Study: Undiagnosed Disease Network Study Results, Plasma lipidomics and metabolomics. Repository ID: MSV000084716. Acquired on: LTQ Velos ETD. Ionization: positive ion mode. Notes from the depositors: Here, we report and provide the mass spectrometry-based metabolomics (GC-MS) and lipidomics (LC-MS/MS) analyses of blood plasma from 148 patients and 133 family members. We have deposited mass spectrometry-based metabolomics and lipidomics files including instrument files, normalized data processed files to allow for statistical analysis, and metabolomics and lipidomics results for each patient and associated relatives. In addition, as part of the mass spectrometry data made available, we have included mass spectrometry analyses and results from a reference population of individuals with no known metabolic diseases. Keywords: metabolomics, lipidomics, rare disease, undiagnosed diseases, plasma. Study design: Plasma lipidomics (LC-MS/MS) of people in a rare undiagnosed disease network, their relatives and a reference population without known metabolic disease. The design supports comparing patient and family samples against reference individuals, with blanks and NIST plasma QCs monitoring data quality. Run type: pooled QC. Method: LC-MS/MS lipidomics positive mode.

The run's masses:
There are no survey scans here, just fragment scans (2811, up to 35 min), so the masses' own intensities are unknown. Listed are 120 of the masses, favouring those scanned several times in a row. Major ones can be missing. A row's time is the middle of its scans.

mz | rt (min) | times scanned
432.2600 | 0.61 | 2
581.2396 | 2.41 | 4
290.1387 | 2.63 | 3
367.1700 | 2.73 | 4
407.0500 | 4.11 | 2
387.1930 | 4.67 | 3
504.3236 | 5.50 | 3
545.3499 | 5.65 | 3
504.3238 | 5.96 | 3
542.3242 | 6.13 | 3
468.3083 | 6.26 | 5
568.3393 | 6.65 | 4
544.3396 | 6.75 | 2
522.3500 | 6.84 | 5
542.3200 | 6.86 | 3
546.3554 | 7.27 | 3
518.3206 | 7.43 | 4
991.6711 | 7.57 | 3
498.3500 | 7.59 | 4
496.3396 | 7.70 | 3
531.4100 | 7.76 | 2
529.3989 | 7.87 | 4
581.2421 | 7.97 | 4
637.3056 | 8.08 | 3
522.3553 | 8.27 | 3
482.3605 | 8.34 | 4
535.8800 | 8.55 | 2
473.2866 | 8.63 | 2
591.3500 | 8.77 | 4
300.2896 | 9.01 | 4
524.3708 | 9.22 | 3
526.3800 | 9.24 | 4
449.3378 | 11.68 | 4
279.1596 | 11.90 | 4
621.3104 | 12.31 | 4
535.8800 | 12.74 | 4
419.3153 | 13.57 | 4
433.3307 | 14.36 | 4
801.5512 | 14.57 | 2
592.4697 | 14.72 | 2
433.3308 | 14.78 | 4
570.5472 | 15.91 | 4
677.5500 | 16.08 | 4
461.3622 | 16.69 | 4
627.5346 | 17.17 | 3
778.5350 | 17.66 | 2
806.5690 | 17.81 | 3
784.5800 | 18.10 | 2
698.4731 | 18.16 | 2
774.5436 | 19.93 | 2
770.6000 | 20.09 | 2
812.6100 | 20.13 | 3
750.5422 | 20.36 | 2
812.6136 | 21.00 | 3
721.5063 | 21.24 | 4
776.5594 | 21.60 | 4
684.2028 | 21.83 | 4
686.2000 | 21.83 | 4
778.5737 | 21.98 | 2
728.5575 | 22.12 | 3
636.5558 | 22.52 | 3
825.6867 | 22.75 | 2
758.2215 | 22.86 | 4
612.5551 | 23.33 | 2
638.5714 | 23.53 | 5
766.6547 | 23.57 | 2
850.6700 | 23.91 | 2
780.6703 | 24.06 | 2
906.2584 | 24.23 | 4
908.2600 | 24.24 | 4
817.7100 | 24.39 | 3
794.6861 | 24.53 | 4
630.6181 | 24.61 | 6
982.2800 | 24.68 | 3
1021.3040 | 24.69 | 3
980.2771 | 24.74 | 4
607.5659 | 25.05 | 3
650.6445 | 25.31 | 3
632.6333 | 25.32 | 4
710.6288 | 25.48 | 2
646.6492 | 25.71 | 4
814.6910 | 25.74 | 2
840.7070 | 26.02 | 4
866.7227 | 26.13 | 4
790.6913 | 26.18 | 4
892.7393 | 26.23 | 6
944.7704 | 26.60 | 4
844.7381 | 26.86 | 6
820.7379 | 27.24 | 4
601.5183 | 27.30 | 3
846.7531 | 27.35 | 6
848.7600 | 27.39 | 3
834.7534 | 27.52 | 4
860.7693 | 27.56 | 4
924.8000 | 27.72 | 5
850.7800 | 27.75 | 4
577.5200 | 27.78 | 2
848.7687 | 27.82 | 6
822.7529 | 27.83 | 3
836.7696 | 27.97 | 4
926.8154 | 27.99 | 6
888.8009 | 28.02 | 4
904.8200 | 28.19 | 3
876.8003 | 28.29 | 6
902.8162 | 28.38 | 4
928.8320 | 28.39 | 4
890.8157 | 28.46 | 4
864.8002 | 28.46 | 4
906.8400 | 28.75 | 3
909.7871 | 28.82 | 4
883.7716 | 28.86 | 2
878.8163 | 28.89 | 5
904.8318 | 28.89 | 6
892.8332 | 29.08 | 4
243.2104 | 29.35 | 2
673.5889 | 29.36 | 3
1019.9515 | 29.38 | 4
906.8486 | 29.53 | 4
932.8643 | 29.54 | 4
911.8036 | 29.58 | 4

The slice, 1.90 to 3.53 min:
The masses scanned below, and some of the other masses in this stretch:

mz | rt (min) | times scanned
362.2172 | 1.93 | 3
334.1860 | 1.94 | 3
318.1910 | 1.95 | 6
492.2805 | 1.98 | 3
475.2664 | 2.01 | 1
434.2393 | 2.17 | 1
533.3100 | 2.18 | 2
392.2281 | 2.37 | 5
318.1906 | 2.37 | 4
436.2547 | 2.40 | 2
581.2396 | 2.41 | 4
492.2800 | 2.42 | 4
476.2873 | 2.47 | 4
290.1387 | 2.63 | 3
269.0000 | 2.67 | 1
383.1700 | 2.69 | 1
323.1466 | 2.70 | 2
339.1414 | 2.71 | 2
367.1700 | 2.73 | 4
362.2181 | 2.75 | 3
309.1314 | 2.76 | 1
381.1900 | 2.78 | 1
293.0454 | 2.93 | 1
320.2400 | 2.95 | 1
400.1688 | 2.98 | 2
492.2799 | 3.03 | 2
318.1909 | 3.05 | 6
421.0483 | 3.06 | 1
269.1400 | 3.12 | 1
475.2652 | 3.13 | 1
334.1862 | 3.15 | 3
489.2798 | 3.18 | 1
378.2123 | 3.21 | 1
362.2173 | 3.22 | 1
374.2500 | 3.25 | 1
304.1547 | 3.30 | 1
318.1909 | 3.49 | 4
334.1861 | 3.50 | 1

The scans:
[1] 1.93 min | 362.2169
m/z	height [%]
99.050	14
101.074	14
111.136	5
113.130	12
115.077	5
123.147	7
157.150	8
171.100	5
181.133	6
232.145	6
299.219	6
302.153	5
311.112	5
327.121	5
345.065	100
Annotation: Ion formula C17H32NO7+; adduct and structure open. A better scan would help confirm this. Some main peaks are unassigned, so the spectrum may be mixed.

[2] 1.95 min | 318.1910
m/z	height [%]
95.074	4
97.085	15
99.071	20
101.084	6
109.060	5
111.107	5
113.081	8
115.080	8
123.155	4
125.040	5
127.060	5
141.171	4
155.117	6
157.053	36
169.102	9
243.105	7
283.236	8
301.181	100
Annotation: Best ion formula, uncertain: C15H28NO6+. A better scan would help confirm this. Some main peaks are unassigned, so the spectrum may be mixed.

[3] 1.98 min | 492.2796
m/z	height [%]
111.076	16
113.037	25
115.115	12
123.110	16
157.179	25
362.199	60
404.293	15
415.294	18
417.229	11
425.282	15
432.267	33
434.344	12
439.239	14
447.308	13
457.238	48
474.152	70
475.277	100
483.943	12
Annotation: Ion formula C23H42NO10+; adduct and structure open. A better scan would help confirm this.

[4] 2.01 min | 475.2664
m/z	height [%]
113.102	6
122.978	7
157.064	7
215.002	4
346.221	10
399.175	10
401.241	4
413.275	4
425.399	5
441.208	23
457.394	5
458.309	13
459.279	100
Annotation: Best ion formula, uncertain: C25H40NaO7+. Some main peaks are unassigned, so the spectrum may be mixed.

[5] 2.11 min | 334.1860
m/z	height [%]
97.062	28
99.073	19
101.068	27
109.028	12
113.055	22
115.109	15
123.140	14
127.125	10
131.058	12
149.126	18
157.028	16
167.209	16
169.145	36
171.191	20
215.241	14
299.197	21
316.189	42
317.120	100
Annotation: Low-mass fragments fit 169.145 C8H17N4+, 109.028 C6H5O2+. Formula: undetermined. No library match.

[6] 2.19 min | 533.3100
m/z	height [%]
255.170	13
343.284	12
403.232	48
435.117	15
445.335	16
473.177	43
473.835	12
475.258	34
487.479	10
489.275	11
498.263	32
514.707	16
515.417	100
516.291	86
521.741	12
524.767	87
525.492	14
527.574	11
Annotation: Best ion formula, uncertain: C28H46NaO8+. A better scan would help confirm this.

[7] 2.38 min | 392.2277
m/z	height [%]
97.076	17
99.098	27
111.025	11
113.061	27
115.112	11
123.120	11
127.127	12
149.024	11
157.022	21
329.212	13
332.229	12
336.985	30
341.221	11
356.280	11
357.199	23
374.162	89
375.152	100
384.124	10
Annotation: Best ion formula, uncertain: C18H34NO8+. A better scan would help confirm this.

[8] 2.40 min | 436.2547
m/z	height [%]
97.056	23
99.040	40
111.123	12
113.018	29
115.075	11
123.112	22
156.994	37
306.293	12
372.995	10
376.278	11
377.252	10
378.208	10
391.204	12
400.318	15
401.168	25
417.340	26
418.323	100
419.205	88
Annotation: Low-mass fragments fit 115.075 C6H11O2+. Formula: undetermined. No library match.

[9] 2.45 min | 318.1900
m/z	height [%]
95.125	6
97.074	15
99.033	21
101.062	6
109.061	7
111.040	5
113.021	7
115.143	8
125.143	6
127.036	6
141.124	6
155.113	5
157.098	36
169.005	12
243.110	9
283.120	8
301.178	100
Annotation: Ion formula C15H28NO6+; adduct and structure open. A better scan would help confirm this. Some main peaks are unassigned, so the spectrum may be mixed.

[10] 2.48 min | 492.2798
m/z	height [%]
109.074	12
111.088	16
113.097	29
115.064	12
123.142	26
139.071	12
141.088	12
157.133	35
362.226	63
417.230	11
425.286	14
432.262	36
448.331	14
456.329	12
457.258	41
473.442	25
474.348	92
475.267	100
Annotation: Ion formula C23H42NO10+; adduct and structure open. A better scan would help confirm this.

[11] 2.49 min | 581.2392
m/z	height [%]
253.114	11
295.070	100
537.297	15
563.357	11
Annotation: Best ion formula, uncertain: C33H33N4O6+. A better scan would help confirm this.

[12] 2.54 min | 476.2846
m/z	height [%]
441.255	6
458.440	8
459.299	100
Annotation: Best ion formula, uncertain: C23H42NO9+. A better scan would help confirm this. Some main peaks are unassigned, so the spectrum may be mixed.

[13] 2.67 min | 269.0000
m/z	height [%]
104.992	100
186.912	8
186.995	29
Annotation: Best ion formula, uncertain: C10H7Cl2N4O+. A better scan would help confirm this. Some main peaks are unassigned, so the spectrum may be mixed.

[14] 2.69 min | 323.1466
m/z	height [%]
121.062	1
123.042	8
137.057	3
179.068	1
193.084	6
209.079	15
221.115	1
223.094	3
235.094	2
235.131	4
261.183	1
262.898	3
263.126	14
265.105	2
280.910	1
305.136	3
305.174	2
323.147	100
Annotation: Ion C15H24NaO6+, likely [M+Na]+ of C15H24O6; structure open. Estimated probability 0.74.
Peaks:
m/z 323.147 C15H24NaO6+ precursor
m/z 305.136 C15H22NaO5+ (loss of H2O)
m/z 265.105 C12H18NaO5+ (loss of C3H6O)
m/z 263.126 C13H20NaO4+ (loss of C2H4O2)
m/z 235.131 C12H20NaO3+ (loss of C3H4O3)
m/z 235.094 C11H16NaO4+ (loss of C4H8O2)
m/z 223.094 C10H16NaO4+ (loss of C5H8O2)
m/z 221.115 C11H18NaO3+ (loss of C4H6O3)
m/z 209.079 C9H14NaO4+ (loss of C6H10O2)
m/z 193.084 C9H14NaO3+ (loss of C6H10O3)
m/z 179.068 C8H12NaO3+ (loss of C7H12O3)
m/z 137.057 C6H10NaO2+ (loss of C9H14O4)
m/z 123.042 C5H8NaO2+
m/z 121.062 C6H10NaO+

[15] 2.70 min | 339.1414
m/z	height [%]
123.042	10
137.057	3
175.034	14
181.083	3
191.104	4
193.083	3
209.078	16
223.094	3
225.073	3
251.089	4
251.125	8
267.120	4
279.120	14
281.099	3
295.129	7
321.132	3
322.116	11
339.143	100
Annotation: Best ion formula, uncertain: C15H24NaO7+. This spectrum alone may not be enough to confirm it. Estimated probability 0.68.
Peaks:
m/z 339.143 C15H24NaO7+ precursor
m/z 281.099 C12H18NaO6+ (loss of C3H6O)
m/z 279.120 C13H20NaO5+ (loss of C2H4O2)
m/z 267.120 C12H20NaO5+ (loss of C3H4O2)
m/z 251.125 C12H20NaO4+ (loss of C3H4O3)
m/z 251.089 C11H16NaO5+ (loss of C4H8O2)
m/z 225.073 C9H14NaO5+ (loss of C6H10O2)
m/z 223.094 C10H16NaO4+ (loss of C5H8O3)
m/z 209.078 C9H14NaO4+ (loss of C6H10O3)
m/z 193.083 C9H14NaO3+ (loss of C6H10O4)
m/z 191.104 C10H16NaO2+ (loss of C5H8O5)
m/z 181.083 C8H14NaO3+ (loss of C7H10O4)
m/z 137.057 C6H10NaO2+
m/z 123.042 C5H8NaO2+

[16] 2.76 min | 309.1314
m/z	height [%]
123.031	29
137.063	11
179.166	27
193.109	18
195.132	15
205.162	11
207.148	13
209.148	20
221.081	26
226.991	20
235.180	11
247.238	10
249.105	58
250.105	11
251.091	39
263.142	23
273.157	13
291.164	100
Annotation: Best ion formula, uncertain: C14H22NaO6+. A better scan would help confirm this.

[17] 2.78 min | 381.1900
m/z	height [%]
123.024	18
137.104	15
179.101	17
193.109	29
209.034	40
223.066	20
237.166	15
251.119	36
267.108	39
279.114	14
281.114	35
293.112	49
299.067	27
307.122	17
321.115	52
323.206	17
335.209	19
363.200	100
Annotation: Best ion formula, uncertain: C18H30NaO7+. A better scan would help confirm this.

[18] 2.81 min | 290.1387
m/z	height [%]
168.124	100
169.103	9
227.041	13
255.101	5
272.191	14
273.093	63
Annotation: Ion formula C16H20NO4+; adduct and structure open. A better scan would help confirm this.

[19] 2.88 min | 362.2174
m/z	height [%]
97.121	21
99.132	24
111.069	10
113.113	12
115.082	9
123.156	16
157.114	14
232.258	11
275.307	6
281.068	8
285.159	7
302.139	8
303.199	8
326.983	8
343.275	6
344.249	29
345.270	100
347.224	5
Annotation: Ion formula C17H32NO7+; adduct and structure open. A better scan would help confirm this.

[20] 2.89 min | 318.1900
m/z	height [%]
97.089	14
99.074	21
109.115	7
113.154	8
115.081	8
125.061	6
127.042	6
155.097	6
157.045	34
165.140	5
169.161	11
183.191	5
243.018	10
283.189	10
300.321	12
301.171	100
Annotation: Ion formula C15H28NO6+; adduct and structure open. A better scan would help confirm this. Some main peaks are unassigned, so the spectrum may be mixed.

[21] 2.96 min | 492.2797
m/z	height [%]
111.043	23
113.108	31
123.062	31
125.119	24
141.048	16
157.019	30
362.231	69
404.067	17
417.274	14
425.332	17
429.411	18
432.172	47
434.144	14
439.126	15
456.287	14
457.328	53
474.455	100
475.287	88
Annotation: Ion formula C23H42NO10+; adduct and structure open. A better scan would help confirm this.

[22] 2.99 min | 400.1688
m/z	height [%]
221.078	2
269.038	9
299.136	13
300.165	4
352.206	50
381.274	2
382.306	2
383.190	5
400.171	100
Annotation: Ion formula C21H26N3O3S+; adduct and structure open. A better scan would help confirm this.

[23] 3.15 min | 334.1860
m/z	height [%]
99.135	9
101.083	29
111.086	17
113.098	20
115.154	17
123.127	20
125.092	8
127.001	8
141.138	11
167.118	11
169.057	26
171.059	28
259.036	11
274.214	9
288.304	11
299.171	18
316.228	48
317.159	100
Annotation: Ion formula C15H28NO7+; adduct and structure open. A better scan would help confirm this.

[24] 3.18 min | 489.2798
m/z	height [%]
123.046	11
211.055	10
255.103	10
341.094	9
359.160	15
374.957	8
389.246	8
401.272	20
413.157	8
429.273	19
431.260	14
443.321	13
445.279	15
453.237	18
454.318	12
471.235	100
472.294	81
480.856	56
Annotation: Best ion formula, uncertain: C26H42NaO7+. A better scan would help confirm this.

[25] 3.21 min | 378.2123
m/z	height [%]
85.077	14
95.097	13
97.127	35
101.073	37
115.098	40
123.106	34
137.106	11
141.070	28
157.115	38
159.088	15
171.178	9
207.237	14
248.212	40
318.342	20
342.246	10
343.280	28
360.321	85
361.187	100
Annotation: Best ion formula, uncertain: C17H32NO8+. A better scan would help confirm this.

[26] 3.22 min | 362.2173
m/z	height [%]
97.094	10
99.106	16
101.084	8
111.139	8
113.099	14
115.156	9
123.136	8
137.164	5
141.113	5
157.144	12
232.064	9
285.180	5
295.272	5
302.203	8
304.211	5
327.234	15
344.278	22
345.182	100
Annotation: Ion formula C17H32NO7+; adduct and structure open. A better scan would help confirm this. Some main peaks are unassigned, so the spectrum may be mixed.

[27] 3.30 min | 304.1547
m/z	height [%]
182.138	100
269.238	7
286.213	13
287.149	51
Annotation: Best ion formula, uncertain: C17H22NO4+. A better scan would help confirm this.

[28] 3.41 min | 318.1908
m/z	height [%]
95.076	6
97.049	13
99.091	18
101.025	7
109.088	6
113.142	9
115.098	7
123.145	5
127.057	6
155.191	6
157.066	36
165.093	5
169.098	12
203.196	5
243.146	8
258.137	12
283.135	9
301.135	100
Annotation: Ion formula C15H28NO6+; adduct and structure open. A better scan would help confirm this.

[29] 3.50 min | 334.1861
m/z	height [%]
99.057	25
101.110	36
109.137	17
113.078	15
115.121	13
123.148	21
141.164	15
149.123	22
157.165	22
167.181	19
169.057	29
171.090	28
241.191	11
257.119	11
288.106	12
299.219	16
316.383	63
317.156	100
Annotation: Ion formula C15H28NO7+; adduct and structure open. A better scan would help confirm this.

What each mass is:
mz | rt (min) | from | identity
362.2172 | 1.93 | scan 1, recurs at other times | probably C17H32NO7+ (the spectrum may be mixed) (perhaps background, or a peak's tail)
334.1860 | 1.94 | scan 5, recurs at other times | not assigned (perhaps background, or a peak's tail)
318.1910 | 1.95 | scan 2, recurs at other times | tentatively C15H28NO6+ (the spectrum may be mixed) (perhaps background, or a peak's tail)
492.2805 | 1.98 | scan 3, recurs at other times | probably C23H42NO10+ (perhaps background, or a peak's tail)
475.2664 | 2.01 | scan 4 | tentatively C25H40NaO7+ (the spectrum may be mixed)
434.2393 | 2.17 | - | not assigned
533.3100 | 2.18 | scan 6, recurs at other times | tentatively C28H46NaO8+ (perhaps background, or a peak's tail)
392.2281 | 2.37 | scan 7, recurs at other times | tentatively C18H34NO8+ (perhaps background, or a peak's tail)
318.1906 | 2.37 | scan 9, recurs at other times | probably C15H28NO6+ (the spectrum may be mixed) (perhaps background, or a peak's tail)
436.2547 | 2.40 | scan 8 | not assigned
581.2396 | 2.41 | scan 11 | tentatively C33H33N4O6+
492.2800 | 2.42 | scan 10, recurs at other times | probably C23H42NO10+ (perhaps background, or a peak's tail)
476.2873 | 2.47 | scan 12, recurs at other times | tentatively C23H42NO9+ (the spectrum may be mixed) (perhaps background, or a peak's tail)
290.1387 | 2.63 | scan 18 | probably C16H20NO4+
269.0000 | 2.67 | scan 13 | tentatively C10H7Cl2N4O+ (the spectrum may be mixed)
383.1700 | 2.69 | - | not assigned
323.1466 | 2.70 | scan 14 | probably C15H24O6 [M+Na]+
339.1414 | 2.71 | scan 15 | tentatively C15H24NaO7+
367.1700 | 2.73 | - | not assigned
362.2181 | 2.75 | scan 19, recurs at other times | probably C17H32NO7+ (perhaps background, or a peak's tail)
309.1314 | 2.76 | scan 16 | tentatively C14H22NaO6+
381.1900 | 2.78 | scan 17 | tentatively C18H30NaO7+
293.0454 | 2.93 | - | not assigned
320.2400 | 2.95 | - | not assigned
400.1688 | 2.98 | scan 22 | probably C21H26N3O3S+
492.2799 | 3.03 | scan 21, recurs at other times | probably C23H42NO10+ (perhaps background, or a peak's tail)
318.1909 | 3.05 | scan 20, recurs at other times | probably C15H28NO6+ (the spectrum may be mixed) (perhaps background, or a peak's tail)
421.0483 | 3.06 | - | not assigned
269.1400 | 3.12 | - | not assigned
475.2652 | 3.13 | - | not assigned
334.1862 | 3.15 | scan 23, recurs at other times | probably C15H28NO7+ (perhaps background, or a peak's tail)
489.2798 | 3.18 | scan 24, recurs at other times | tentatively C26H42NaO7+ (perhaps background, or a peak's tail)
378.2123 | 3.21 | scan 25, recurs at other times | tentatively C17H32NO8+ (perhaps background, or a peak's tail)
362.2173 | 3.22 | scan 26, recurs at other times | probably C17H32NO7+ (the spectrum may be mixed) (perhaps background, or a peak's tail)
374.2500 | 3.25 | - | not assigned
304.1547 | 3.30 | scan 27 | tentatively C17H22NO4+
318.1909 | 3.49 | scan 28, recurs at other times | probably C15H28NO6+ (perhaps background, or a peak's tail)
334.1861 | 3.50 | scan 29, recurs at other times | probably C15H28NO7+ (perhaps background, or a peak's tail)